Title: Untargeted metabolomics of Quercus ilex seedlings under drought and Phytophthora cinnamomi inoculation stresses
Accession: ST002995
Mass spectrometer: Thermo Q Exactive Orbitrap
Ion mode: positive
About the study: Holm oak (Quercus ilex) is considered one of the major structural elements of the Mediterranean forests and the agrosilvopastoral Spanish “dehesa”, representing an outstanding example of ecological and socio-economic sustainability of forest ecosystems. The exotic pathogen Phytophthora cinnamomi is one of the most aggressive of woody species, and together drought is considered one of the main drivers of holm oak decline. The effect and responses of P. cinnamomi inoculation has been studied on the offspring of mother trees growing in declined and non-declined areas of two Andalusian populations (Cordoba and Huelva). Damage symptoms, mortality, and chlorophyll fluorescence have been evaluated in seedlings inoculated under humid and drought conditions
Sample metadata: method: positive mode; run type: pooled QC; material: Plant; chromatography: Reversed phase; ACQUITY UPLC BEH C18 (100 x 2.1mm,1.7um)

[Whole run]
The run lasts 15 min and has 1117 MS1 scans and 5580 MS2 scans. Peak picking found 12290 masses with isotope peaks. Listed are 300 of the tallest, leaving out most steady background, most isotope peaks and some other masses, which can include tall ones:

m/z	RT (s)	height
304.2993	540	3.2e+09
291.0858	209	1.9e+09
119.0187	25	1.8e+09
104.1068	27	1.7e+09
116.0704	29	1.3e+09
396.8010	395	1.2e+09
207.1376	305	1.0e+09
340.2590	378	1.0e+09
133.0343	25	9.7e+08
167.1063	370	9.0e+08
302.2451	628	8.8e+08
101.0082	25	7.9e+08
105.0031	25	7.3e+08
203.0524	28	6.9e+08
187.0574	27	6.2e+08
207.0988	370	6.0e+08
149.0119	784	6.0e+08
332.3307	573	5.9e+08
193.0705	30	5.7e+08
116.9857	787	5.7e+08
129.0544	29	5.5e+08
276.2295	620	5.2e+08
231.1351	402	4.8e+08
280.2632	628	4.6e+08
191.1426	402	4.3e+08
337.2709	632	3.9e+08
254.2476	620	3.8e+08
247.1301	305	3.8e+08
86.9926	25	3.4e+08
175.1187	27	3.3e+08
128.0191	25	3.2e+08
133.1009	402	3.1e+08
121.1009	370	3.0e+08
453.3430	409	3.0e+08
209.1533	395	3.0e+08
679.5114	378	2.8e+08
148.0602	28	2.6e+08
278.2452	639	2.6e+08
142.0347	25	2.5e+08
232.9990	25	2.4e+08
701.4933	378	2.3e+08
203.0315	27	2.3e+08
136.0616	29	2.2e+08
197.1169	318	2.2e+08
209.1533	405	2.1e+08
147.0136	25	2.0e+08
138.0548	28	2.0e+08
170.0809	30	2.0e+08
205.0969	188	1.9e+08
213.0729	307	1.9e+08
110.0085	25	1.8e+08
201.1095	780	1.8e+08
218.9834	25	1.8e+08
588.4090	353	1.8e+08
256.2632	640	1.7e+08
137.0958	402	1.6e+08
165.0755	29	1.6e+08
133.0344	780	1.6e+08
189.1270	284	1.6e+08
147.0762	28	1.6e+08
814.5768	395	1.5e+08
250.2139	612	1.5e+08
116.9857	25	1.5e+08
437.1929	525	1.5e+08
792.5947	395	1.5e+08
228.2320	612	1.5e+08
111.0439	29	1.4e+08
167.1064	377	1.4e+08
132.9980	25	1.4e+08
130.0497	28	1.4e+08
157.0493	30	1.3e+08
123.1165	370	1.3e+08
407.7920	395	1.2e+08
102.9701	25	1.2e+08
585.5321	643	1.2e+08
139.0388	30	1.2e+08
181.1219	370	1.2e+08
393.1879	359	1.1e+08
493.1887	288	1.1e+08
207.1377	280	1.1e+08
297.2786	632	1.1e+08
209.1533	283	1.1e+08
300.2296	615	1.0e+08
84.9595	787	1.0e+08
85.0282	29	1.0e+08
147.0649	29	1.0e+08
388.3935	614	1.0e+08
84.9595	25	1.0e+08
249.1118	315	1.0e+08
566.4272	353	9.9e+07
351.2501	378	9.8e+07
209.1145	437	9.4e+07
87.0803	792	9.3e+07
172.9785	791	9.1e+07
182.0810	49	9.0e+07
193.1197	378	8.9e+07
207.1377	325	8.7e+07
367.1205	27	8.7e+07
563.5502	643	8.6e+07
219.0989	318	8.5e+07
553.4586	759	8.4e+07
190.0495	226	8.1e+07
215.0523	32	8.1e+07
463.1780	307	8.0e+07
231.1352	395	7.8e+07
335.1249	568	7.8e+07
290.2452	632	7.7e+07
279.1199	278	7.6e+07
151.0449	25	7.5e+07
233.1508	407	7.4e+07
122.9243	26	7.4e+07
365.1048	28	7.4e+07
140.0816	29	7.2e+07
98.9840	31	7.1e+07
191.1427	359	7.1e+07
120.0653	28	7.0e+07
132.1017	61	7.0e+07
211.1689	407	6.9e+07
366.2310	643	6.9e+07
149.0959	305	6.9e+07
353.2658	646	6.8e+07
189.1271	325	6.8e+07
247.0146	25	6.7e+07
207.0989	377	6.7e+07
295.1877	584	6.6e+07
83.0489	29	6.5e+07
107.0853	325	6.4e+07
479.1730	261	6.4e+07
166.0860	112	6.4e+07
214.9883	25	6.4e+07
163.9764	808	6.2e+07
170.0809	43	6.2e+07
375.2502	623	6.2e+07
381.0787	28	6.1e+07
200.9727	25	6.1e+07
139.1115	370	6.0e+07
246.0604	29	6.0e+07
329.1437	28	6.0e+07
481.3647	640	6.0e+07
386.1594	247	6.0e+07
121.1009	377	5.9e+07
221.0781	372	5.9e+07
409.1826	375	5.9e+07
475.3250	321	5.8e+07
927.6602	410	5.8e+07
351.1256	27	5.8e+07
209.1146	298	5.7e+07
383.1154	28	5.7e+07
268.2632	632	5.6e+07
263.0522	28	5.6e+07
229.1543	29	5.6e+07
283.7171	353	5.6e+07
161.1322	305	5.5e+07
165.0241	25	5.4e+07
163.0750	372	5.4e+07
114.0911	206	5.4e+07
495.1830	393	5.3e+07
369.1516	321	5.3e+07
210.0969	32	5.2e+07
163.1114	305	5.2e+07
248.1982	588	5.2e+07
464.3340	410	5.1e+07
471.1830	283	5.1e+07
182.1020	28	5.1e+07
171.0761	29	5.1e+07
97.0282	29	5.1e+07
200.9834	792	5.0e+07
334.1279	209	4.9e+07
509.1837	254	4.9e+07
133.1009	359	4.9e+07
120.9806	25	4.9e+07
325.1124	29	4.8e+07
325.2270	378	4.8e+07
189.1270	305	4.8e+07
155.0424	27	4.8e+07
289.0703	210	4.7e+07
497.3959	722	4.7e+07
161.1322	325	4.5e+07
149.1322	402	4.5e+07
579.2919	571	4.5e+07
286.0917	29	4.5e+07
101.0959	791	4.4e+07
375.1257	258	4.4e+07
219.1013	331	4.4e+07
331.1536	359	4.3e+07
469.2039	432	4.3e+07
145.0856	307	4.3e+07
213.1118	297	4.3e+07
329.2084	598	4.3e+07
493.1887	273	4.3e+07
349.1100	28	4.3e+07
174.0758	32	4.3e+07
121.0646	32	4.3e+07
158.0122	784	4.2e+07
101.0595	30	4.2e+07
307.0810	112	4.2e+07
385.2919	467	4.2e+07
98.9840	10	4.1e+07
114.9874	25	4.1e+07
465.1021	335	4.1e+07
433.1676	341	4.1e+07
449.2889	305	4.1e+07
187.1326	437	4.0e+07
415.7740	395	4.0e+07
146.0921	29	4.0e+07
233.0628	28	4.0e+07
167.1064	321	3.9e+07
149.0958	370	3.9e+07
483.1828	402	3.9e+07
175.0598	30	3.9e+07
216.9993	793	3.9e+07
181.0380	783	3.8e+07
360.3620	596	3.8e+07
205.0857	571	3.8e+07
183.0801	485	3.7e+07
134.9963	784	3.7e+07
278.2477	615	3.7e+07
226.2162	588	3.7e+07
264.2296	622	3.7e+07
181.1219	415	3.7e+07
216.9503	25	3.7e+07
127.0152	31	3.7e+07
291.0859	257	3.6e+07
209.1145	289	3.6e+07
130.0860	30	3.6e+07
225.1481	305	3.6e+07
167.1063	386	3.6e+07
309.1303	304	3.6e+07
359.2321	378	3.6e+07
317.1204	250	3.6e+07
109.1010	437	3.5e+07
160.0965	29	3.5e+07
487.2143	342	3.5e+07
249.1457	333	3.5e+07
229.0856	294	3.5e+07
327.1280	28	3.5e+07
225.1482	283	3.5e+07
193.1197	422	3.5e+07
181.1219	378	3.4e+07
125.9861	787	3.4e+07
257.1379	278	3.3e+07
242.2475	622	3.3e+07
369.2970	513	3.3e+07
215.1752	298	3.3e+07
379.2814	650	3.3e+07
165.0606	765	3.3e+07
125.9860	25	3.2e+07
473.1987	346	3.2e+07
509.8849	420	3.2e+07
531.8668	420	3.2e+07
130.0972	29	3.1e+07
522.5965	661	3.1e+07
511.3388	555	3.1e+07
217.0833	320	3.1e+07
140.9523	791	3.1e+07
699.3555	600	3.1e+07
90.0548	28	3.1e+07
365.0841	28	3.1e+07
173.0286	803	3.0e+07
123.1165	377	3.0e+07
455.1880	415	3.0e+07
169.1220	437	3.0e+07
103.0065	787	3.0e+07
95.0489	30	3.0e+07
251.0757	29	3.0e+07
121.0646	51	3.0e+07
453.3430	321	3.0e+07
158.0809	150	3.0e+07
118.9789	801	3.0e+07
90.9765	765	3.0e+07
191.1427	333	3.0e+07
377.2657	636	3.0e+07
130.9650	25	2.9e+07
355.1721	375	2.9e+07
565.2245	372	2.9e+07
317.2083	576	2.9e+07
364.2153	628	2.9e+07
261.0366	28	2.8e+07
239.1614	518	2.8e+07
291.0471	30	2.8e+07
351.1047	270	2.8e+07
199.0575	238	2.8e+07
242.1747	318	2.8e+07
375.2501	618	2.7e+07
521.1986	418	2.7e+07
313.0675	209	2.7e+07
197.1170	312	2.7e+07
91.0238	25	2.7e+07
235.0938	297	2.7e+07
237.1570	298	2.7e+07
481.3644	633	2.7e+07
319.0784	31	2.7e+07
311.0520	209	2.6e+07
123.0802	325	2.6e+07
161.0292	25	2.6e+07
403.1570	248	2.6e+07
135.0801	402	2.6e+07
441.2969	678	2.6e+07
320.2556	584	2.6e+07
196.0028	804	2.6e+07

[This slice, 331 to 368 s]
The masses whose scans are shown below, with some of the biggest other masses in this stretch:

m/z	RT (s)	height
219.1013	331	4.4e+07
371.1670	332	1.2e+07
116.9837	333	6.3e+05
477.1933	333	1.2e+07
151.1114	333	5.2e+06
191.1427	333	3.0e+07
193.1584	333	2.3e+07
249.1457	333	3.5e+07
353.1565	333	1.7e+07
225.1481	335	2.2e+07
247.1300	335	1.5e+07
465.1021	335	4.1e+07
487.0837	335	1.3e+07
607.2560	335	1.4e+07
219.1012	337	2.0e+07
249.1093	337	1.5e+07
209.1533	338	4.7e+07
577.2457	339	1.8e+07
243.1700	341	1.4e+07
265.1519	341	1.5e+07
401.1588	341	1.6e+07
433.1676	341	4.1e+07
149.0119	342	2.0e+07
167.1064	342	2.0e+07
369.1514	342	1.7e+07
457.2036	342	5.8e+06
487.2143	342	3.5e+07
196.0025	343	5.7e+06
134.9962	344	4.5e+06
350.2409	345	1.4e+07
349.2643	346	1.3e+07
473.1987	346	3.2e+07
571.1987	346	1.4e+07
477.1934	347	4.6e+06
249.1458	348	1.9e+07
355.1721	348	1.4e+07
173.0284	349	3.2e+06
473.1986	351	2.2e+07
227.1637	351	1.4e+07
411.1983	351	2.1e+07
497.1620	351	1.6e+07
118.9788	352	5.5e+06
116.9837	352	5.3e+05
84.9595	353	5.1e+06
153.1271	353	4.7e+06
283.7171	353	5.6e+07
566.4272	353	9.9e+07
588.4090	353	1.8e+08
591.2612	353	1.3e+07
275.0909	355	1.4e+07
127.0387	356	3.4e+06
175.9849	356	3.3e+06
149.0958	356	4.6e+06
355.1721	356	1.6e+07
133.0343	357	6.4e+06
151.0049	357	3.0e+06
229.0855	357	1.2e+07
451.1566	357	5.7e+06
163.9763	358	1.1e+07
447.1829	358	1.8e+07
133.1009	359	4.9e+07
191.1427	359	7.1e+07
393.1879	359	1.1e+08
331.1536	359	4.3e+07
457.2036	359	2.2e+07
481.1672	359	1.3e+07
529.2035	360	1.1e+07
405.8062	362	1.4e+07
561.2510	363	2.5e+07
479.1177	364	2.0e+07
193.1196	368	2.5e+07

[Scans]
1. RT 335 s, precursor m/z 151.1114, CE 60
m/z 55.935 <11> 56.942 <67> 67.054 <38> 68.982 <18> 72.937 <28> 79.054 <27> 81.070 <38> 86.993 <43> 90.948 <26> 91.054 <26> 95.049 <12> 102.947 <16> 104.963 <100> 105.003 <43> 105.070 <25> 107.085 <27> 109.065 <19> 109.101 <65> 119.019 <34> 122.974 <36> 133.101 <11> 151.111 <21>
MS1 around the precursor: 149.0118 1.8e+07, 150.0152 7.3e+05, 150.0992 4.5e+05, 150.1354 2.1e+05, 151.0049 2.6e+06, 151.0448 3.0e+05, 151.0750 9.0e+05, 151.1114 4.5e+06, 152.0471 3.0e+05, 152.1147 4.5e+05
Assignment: Ion formula C10H15O+; adduct and structure open. Much of the strong signal is not assigned to this ion. The spectrum may be mixed.

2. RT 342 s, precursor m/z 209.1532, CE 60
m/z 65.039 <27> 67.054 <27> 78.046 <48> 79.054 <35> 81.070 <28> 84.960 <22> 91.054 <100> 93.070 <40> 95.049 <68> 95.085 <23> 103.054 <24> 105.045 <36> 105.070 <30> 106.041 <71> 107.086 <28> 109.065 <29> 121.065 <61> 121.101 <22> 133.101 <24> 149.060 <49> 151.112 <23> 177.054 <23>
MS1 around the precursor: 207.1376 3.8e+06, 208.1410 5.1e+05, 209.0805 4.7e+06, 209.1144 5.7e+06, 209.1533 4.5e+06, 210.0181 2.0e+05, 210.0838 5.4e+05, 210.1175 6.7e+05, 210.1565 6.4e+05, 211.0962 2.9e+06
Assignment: Likely formula C13H20O2 ([M+H]+, ion C13H21O2+). Estimated probability 0.73. The spectrum may be mixed.
Peak assignments:
  65.039 = C5H5+
  67.054 = C5H7+
  78.046 = C6H6+•
  79.054 = C6H7+
  81.070 = C6H9+
  91.054 = C7H7+
  93.070 = C7H9+
  95.049 = C6H7O+
  95.085 = C7H11+
  103.054 = C8H7+
  105.070 = C8H9+
  106.041 = C7H6O+•
  107.086 = C8H11+
  109.065 = C7H9O+
  121.065 = C8H9O+ (C5H12O lost)
  121.101 = C9H13+ (C4H8O2 lost)
  133.101 = C10H13+ (C3H8O2 lost)
  151.112 = C10H15O+ (C3H6O lost)
Structure candidates for C13H20O2 [M+H]+, most likely first:
  CC(=O)C=CC12OC1(C)CCCC2(C)C (0.07)
  hydroxy-beta-ionone, CC(=O)C=CC1=C(C)CC(O)CC1(C)C (0.06)
  other (0.87)

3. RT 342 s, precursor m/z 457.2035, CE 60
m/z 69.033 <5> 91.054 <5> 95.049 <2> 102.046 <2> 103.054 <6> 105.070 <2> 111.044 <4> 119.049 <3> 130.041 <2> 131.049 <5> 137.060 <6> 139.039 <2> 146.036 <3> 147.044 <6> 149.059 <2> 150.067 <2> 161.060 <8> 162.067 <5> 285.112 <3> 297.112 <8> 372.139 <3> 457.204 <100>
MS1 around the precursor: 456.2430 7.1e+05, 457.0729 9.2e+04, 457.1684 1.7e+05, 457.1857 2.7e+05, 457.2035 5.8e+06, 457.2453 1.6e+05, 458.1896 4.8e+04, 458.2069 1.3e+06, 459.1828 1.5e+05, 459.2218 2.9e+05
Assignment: Fragments with one fitting formula: 139.039 C7H7O3+, 137.060 C8H9O2+, 111.044 C6H7O2+, 105.070 C8H9+, 103.054 C8H7+, 95.049 C6H7O+, 91.054 C7H7+, 69.033 C4H5O+. Often a marker: 91.054 (benzyl or tropylium); isomers are possible. Tentative formulas, best first: C20H34NaO10+ 0.42; C26H33O5S+ 0.35.

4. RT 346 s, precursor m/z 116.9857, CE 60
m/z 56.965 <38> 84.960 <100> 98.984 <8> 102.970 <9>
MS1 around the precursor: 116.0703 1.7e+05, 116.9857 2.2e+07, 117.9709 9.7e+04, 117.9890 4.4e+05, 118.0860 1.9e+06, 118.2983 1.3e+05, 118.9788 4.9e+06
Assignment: Reads as inorganic or metal-containing ion. Estimated probability 0.80.

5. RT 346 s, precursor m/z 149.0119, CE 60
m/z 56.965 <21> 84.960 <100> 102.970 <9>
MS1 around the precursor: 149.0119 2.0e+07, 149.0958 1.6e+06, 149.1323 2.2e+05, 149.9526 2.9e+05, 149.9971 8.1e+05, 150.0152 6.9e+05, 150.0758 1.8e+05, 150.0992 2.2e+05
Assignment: Probably not a sample metabolite as such: calcium adduct ion, CaC3H9O4+. Estimated probability 0.96.

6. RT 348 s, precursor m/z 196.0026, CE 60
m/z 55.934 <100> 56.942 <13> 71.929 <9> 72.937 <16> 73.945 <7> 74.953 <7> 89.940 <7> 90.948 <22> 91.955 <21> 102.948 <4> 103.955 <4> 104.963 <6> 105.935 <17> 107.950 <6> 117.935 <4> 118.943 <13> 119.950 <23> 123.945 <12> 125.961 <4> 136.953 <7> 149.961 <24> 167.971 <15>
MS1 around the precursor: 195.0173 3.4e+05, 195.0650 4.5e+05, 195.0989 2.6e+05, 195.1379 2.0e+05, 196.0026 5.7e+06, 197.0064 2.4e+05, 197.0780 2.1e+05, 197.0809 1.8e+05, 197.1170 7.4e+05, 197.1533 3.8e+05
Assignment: Reads as inorganic or metal-containing ion. Estimated probability 0.80.

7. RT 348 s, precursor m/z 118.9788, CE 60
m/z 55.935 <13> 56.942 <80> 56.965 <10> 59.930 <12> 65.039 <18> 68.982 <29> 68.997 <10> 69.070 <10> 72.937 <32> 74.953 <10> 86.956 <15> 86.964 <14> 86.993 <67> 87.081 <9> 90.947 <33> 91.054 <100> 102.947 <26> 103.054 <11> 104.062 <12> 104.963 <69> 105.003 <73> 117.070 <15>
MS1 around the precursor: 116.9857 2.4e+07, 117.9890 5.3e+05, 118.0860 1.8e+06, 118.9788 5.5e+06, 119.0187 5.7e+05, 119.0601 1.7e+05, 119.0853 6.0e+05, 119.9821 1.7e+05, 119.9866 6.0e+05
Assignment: Reads as inorganic or metal-containing ion. Estimated probability 0.80.

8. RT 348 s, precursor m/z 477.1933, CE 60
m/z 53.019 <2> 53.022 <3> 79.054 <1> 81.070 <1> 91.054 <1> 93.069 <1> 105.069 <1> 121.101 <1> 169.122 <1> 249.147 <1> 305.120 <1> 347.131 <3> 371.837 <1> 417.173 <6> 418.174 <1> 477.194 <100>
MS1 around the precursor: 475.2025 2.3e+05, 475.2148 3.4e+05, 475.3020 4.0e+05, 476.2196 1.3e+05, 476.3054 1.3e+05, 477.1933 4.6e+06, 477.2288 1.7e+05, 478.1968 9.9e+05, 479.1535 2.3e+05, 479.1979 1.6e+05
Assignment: Ion formula probably C19H34NaO12+. Estimated probability 0.66.
Peak assignments:
  79.054 = C6H7+
  81.070 = C6H9+
  91.054 = C7H7+
  93.069 = C7H9+
  105.069 = C8H9+
  121.101 = C9H13+
  169.122 = C10H17O2+
  249.147 = C13H22NaO3+
  305.120 = C11H22NaO8+
  347.131 = C13H24NaO9+
  417.173 = C17H30NaO10+ (C2H4O2 lost)
  477.194 = C19H34NaO12+ precursor

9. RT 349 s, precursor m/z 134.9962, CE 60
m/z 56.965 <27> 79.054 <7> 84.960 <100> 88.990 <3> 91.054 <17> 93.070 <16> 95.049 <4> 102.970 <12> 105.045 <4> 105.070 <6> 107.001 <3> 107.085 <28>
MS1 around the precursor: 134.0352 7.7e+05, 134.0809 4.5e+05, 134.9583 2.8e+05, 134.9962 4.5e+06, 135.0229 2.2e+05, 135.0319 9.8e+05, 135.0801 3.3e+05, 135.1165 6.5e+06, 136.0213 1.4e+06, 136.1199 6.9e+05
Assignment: Probably not a sample metabolite as such: calcium adduct ion, CaC2H7O4+. Estimated probability 0.78. The spectrum may be mixed.

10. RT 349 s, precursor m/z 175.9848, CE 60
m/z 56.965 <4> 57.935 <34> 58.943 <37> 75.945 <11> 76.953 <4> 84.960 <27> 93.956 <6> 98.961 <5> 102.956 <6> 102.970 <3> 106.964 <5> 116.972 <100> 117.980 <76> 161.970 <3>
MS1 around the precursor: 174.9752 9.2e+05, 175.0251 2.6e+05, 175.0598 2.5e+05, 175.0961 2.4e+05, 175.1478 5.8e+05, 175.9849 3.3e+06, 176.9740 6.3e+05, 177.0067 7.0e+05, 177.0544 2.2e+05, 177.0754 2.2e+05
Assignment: Reads as inorganic or metal-containing ion. Estimated probability 0.80.

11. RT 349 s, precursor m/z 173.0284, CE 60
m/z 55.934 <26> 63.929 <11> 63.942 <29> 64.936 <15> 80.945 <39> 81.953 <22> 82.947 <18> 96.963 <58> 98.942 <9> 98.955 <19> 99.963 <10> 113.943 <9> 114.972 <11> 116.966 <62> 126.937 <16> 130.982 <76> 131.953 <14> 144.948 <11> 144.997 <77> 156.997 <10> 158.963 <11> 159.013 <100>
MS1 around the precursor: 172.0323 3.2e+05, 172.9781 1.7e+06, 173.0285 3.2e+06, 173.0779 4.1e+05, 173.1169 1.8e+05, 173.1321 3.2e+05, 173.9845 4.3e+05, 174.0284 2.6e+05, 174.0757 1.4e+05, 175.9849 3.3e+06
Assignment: Reads as inorganic or metal-containing ion. Estimated probability 0.80.

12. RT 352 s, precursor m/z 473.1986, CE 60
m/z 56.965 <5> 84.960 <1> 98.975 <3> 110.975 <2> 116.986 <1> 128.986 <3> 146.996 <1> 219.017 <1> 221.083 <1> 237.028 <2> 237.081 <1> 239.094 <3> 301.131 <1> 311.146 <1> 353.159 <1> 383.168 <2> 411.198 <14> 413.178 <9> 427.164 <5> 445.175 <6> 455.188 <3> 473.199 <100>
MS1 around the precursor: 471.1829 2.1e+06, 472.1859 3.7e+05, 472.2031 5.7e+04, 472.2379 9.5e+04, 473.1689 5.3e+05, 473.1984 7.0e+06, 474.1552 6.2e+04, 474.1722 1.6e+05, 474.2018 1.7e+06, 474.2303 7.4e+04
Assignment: Likely formula C20H34O11 ([M+Na]+, ion C20H34NaO11+). This scan alone may not settle the call. Estimated probability 0.92.
Peak assignments:
  311.146 = C14H24NaO6+
  353.159 = C18H25O7+
  383.168 = C17H28NaO8+ (C3H6O3 lost)
  411.198 = C19H32NaO8+ (CH2O3 lost)
  413.178 = C18H30NaO9+ (C2H4O2 lost)
  455.188 = C20H32NaO10+ (H2O lost)
  473.199 = C20H34NaO11+ precursor
Structure candidates for C20H34O11 [M+Na]+, most likely first:
  CC(CC=CCC(C)C(CC(=O)O)OC1OC(CO)C(O)C(O)C1O)C(O)CC(=O)O (0.14)
  other (0.86)

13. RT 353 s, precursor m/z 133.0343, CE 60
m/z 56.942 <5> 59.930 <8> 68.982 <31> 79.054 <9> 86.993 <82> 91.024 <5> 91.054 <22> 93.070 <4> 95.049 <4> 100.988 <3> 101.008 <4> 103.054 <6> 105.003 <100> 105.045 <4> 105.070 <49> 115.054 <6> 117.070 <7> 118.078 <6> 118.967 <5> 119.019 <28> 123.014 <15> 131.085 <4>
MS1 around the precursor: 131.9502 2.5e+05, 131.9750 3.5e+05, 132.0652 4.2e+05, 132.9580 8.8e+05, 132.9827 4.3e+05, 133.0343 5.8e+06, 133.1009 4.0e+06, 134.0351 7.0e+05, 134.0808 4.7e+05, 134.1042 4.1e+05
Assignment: Probably not a sample metabolite as such: magnesium adduct ion, MgC3H9O4+. Estimated probability 0.97. The spectrum may be mixed.

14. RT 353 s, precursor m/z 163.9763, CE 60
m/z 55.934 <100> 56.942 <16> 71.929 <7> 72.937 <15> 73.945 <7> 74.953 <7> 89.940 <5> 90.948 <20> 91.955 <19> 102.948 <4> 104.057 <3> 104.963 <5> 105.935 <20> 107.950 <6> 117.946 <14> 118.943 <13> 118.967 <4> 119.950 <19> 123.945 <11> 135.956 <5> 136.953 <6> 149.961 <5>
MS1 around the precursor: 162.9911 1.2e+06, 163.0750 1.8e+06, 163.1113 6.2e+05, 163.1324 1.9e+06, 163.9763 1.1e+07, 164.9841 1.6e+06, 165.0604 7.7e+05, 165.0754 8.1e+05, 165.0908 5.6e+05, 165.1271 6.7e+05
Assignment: Reads as inorganic or metal-containing ion. Estimated probability 0.80.

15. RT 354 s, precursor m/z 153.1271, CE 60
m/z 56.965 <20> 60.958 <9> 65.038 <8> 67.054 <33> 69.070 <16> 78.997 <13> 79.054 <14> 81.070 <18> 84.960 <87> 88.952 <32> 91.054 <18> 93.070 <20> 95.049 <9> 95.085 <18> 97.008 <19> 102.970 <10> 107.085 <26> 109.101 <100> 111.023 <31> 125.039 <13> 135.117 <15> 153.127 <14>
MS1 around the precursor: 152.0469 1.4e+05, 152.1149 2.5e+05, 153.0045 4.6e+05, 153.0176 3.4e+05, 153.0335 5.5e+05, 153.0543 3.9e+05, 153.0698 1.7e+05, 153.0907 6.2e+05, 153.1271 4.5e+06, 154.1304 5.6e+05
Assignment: Likely formula C10H16O ([M+H]+, ion C10H17O+). Estimated probability 0.74.
Peak assignments:
  65.038 = C5H5+ (C5H12O lost)
  67.054 = C5H7+ (C5H10O lost)
  69.070 = C5H9+ (C5H8O lost)
  79.054 = C6H7+ (C4H10O lost)
  81.070 = C6H9+ (C4H8O lost)
  91.054 = C7H7+
  93.070 = C7H9+ (C3H8O lost)
  95.049 = C6H7O+ (C4H10 lost)
  95.085 = C7H11+ (C3H6O lost)
  107.085 = C8H11+ (C2H6O lost)
  109.101 = C8H13+ (C2H4O lost)
  135.117 = C10H15+ (H2O lost)
  153.127 = C10H17O+ precursor
Structure candidates for C10H16O [M+H]+, most likely first:
  Isopulegone, C=C(C)C1CCC(C)CC1=O (0.06)
  dihydrocarvone, C=C(C)C1CCC(C)C(=O)C1 (0.05)
  alpha-Campholenal, CC1=CCC(CC=O)C1(C)C (0.04)
  other (0.85)

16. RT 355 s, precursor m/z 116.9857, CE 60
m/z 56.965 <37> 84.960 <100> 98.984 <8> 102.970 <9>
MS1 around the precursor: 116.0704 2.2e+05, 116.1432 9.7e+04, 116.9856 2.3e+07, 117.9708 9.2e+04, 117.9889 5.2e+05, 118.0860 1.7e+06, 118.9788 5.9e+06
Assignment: Reads as inorganic or metal-containing ion. Estimated probability 0.80.

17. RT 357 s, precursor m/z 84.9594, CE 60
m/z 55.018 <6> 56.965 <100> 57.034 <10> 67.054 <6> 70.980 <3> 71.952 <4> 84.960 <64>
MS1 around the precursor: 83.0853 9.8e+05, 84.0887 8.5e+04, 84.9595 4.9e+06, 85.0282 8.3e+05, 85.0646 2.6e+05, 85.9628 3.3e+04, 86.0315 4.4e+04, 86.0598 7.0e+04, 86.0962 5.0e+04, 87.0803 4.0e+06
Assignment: Reads as inorganic or metal-containing ion. Estimated probability 0.80.

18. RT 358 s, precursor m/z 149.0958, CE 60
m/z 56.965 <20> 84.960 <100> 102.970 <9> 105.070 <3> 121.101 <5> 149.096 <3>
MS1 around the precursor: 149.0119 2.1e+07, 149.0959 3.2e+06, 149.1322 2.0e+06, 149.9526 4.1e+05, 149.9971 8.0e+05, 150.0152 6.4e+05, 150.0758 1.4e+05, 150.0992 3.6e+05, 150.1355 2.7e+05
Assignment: Ion formula probably C10H13O+. Much of the strong signal is not assigned to this ion. The spectrum may be mixed.

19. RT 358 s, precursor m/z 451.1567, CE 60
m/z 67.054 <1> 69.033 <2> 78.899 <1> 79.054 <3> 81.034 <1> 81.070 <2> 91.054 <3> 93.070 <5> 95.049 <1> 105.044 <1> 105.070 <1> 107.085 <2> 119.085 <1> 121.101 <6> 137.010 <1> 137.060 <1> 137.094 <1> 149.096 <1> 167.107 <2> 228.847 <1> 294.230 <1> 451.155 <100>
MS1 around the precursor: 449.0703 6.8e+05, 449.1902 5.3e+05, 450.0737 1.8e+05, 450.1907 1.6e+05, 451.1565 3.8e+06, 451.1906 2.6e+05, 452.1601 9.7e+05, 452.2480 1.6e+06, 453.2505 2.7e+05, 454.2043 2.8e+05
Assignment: Fragments with one fitting formula: 167.107 C10H15O2+, 149.096 C10H13O+, 137.060 C8H9O2+, 121.101 C9H13+, 119.085 C9H11+, 107.085 C8H11+, 105.070 C8H9+, 105.044 C6H5N2+, 95.049 C6H7O+, 93.070 C7H9+, 91.054 C7H7+, 81.070 C6H9+, 81.034 C5H5O+, 79.054 C6H7+, 69.033 C4H5O+, 67.054 C5H7+. Often a marker: 91.054 (benzyl or tropylium); isomers are possible. Tentative formulas, best first: C20H28NaO10+ 0.42; C18H23N6O8+ 0.13.

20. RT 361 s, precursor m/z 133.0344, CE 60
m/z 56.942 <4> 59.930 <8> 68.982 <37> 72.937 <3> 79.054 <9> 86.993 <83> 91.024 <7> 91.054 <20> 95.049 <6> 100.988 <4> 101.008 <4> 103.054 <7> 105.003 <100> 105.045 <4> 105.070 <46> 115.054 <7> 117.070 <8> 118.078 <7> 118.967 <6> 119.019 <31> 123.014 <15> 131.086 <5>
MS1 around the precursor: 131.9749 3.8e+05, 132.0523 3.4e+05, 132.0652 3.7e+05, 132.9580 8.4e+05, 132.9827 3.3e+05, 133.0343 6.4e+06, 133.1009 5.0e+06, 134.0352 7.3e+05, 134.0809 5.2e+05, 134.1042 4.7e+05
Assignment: Probably not a sample metabolite as such: magnesium adduct ion, MgC3H9O4+. Estimated probability 0.97. The spectrum may be mixed.

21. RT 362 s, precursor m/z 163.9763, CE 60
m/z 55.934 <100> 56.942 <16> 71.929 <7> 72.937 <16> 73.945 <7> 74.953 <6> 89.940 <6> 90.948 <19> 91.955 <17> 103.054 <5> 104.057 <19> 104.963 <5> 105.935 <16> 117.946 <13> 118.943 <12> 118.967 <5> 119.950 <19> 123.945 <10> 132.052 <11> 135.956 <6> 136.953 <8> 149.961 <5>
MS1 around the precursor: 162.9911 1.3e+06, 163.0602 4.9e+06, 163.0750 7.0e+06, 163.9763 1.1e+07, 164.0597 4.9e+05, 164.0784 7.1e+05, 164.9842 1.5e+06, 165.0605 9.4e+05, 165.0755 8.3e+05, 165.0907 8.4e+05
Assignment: Reads as inorganic or metal-containing ion. Estimated probability 0.80.

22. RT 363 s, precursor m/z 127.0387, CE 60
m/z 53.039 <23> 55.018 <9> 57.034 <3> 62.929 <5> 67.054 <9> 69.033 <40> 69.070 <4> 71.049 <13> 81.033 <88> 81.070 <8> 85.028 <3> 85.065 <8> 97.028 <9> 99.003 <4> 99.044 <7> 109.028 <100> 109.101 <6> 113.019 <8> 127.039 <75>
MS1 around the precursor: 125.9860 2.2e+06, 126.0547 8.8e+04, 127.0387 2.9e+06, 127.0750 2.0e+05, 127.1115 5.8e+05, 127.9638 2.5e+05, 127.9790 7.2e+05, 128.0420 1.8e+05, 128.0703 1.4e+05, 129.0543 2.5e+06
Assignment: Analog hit: 3,4-dihydroxyphenylglycol | OCC(O)c1ccc(O)c(O)c1 | [M+H-H2O]+ | delta -26.0157 | -C2H2. (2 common, 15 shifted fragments) That gives C6H7O3+. The link is tentative.
Peak assignments:
  53.039 = C4H5+ (C2H2O3 lost)
  57.034 = C3H5O+ (C3H2O2 lost)
  69.033 = C4H5O+ (C2H2O2 lost)
  71.049 = C4H7O+ (C2O2 lost)
  81.033 = C5H5O+ (CH2O2 lost)
  85.028 = C4H5O2+ (C2H2O lost)
  97.028 = C5H5O2+ (CH2O lost)
  99.044 = C5H7O2+ (CO lost)
  109.028 = C6H5O2+ (H2O lost)
  127.039 = C6H7O3+ precursor

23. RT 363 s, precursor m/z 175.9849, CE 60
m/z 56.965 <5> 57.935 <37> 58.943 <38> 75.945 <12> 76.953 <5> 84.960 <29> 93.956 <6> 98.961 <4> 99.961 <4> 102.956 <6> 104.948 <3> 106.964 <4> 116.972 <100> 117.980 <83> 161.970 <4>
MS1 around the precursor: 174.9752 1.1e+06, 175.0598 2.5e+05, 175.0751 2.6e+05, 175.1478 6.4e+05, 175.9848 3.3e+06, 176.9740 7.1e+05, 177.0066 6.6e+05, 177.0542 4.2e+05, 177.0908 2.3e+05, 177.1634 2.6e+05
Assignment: Reads as inorganic or metal-containing ion. Estimated probability 0.80.

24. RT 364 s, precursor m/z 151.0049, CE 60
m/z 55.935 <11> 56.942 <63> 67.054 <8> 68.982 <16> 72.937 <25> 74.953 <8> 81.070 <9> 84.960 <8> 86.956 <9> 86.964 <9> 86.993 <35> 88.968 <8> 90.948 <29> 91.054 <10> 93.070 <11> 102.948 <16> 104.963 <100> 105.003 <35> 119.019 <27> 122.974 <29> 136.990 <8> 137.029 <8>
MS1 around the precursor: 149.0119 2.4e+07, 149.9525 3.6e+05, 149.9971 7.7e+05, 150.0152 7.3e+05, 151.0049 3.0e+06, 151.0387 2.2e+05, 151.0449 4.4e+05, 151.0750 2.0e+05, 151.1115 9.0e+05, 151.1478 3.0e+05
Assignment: Reads as inorganic or metal-containing ion. Estimated probability 0.80.

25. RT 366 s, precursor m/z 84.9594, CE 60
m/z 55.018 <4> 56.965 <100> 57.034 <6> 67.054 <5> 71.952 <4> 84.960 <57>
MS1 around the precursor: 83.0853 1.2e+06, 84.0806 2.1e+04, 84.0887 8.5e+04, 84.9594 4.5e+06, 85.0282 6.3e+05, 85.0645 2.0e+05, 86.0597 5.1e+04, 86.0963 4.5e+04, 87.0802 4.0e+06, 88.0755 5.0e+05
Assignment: Reads as inorganic or metal-containing ion. Estimated probability 0.80.

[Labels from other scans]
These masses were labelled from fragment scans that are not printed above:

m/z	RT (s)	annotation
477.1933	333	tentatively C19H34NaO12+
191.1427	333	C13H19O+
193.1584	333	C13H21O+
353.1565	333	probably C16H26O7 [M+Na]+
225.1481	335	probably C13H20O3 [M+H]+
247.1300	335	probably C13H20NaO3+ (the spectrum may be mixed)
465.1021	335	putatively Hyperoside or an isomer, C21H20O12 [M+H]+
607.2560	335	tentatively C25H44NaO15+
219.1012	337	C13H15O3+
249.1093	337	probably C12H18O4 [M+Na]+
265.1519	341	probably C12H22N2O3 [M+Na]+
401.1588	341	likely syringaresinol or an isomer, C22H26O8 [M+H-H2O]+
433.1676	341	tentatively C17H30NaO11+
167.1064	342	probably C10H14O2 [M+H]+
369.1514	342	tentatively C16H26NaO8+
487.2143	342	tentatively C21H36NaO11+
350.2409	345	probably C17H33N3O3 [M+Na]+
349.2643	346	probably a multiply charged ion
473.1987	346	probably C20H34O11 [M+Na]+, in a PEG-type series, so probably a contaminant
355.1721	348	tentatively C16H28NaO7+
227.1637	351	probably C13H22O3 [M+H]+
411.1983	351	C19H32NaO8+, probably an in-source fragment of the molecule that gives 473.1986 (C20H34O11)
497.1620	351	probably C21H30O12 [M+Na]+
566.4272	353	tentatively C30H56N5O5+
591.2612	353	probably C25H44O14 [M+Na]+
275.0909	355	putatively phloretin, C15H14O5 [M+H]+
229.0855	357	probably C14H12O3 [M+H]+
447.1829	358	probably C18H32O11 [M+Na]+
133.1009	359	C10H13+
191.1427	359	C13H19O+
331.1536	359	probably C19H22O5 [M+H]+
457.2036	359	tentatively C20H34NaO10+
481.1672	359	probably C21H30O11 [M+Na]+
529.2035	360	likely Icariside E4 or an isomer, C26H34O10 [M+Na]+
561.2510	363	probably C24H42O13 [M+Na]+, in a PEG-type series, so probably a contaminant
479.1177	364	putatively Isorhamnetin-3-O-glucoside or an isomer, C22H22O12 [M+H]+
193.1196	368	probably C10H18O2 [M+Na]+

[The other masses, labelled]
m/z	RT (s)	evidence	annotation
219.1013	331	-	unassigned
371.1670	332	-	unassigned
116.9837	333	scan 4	probably an inorganic or metal-containing ion
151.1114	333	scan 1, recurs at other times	probably C10H15O+ (the spectrum may be mixed) (perhaps background, or a peak's tail)
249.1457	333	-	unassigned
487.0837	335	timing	probably [M+Na]+ of the molecule that gives 465.1021 (putatively Hyperoside or an isomer)
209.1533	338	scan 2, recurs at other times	probably C13H20O2 [M+H]+ (the spectrum may be mixed) (perhaps background, or a peak's tail)
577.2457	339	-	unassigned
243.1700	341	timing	probably [M+H]+ of the molecule that gives 265.1519 (C12H22N2O3)
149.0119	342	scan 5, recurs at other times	probably a calcium adduct ion (perhaps background, or a peak's tail)
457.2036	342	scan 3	unassigned
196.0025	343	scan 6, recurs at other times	probably an inorganic or metal-containing ion (perhaps background, or a peak's tail)
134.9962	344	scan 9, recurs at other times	probably a calcium adduct ion (perhaps background, or a peak's tail)
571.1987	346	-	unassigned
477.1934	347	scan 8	tentatively C19H34NaO12+
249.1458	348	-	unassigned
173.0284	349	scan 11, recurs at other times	probably an inorganic or metal-containing ion (perhaps background, or a peak's tail)
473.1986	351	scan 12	probably C20H34O11 [M+Na]+
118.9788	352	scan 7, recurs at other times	probably an inorganic or metal-containing ion (perhaps background, or a peak's tail)
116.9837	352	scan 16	probably an inorganic or metal-containing ion
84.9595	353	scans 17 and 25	probably an inorganic or metal-containing ion
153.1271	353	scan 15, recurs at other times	probably C10H16O [M+H]+ (perhaps background, or a peak's tail)
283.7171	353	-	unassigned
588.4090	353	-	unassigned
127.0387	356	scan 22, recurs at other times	C6H7O3+ (perhaps background, or a peak's tail)
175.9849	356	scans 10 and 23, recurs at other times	probably an inorganic or metal-containing ion (perhaps background, or a peak's tail)
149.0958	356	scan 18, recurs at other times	tentatively C10H13O+ (the spectrum may be mixed) (perhaps background, or a peak's tail)
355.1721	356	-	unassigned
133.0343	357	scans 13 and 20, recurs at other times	probably a magnesium adduct ion (perhaps background, or a peak's tail)
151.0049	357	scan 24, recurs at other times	probably an inorganic or metal-containing ion (perhaps background, or a peak's tail)
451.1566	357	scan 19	unassigned
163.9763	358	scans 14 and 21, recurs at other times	probably an inorganic or metal-containing ion (perhaps background, or a peak's tail)
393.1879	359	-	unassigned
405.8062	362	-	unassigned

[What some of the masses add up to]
- At 335 s, 2 masses probably come from one molecule, putatively Hyperoside or an isomer (C21H20O12): 465.1021 [M+H]+ and 487.0837 [M+Na]+.
- At 341 s, 2 masses probably come from one molecule, C12H22N2O3: 265.1519 [M+Na]+ and 243.1700 [M+H]+.
- At 351 s, 2 masses probably come from one molecule, C20H34O11: 473.1986 [M+Na]+ and 411.1983 fragment.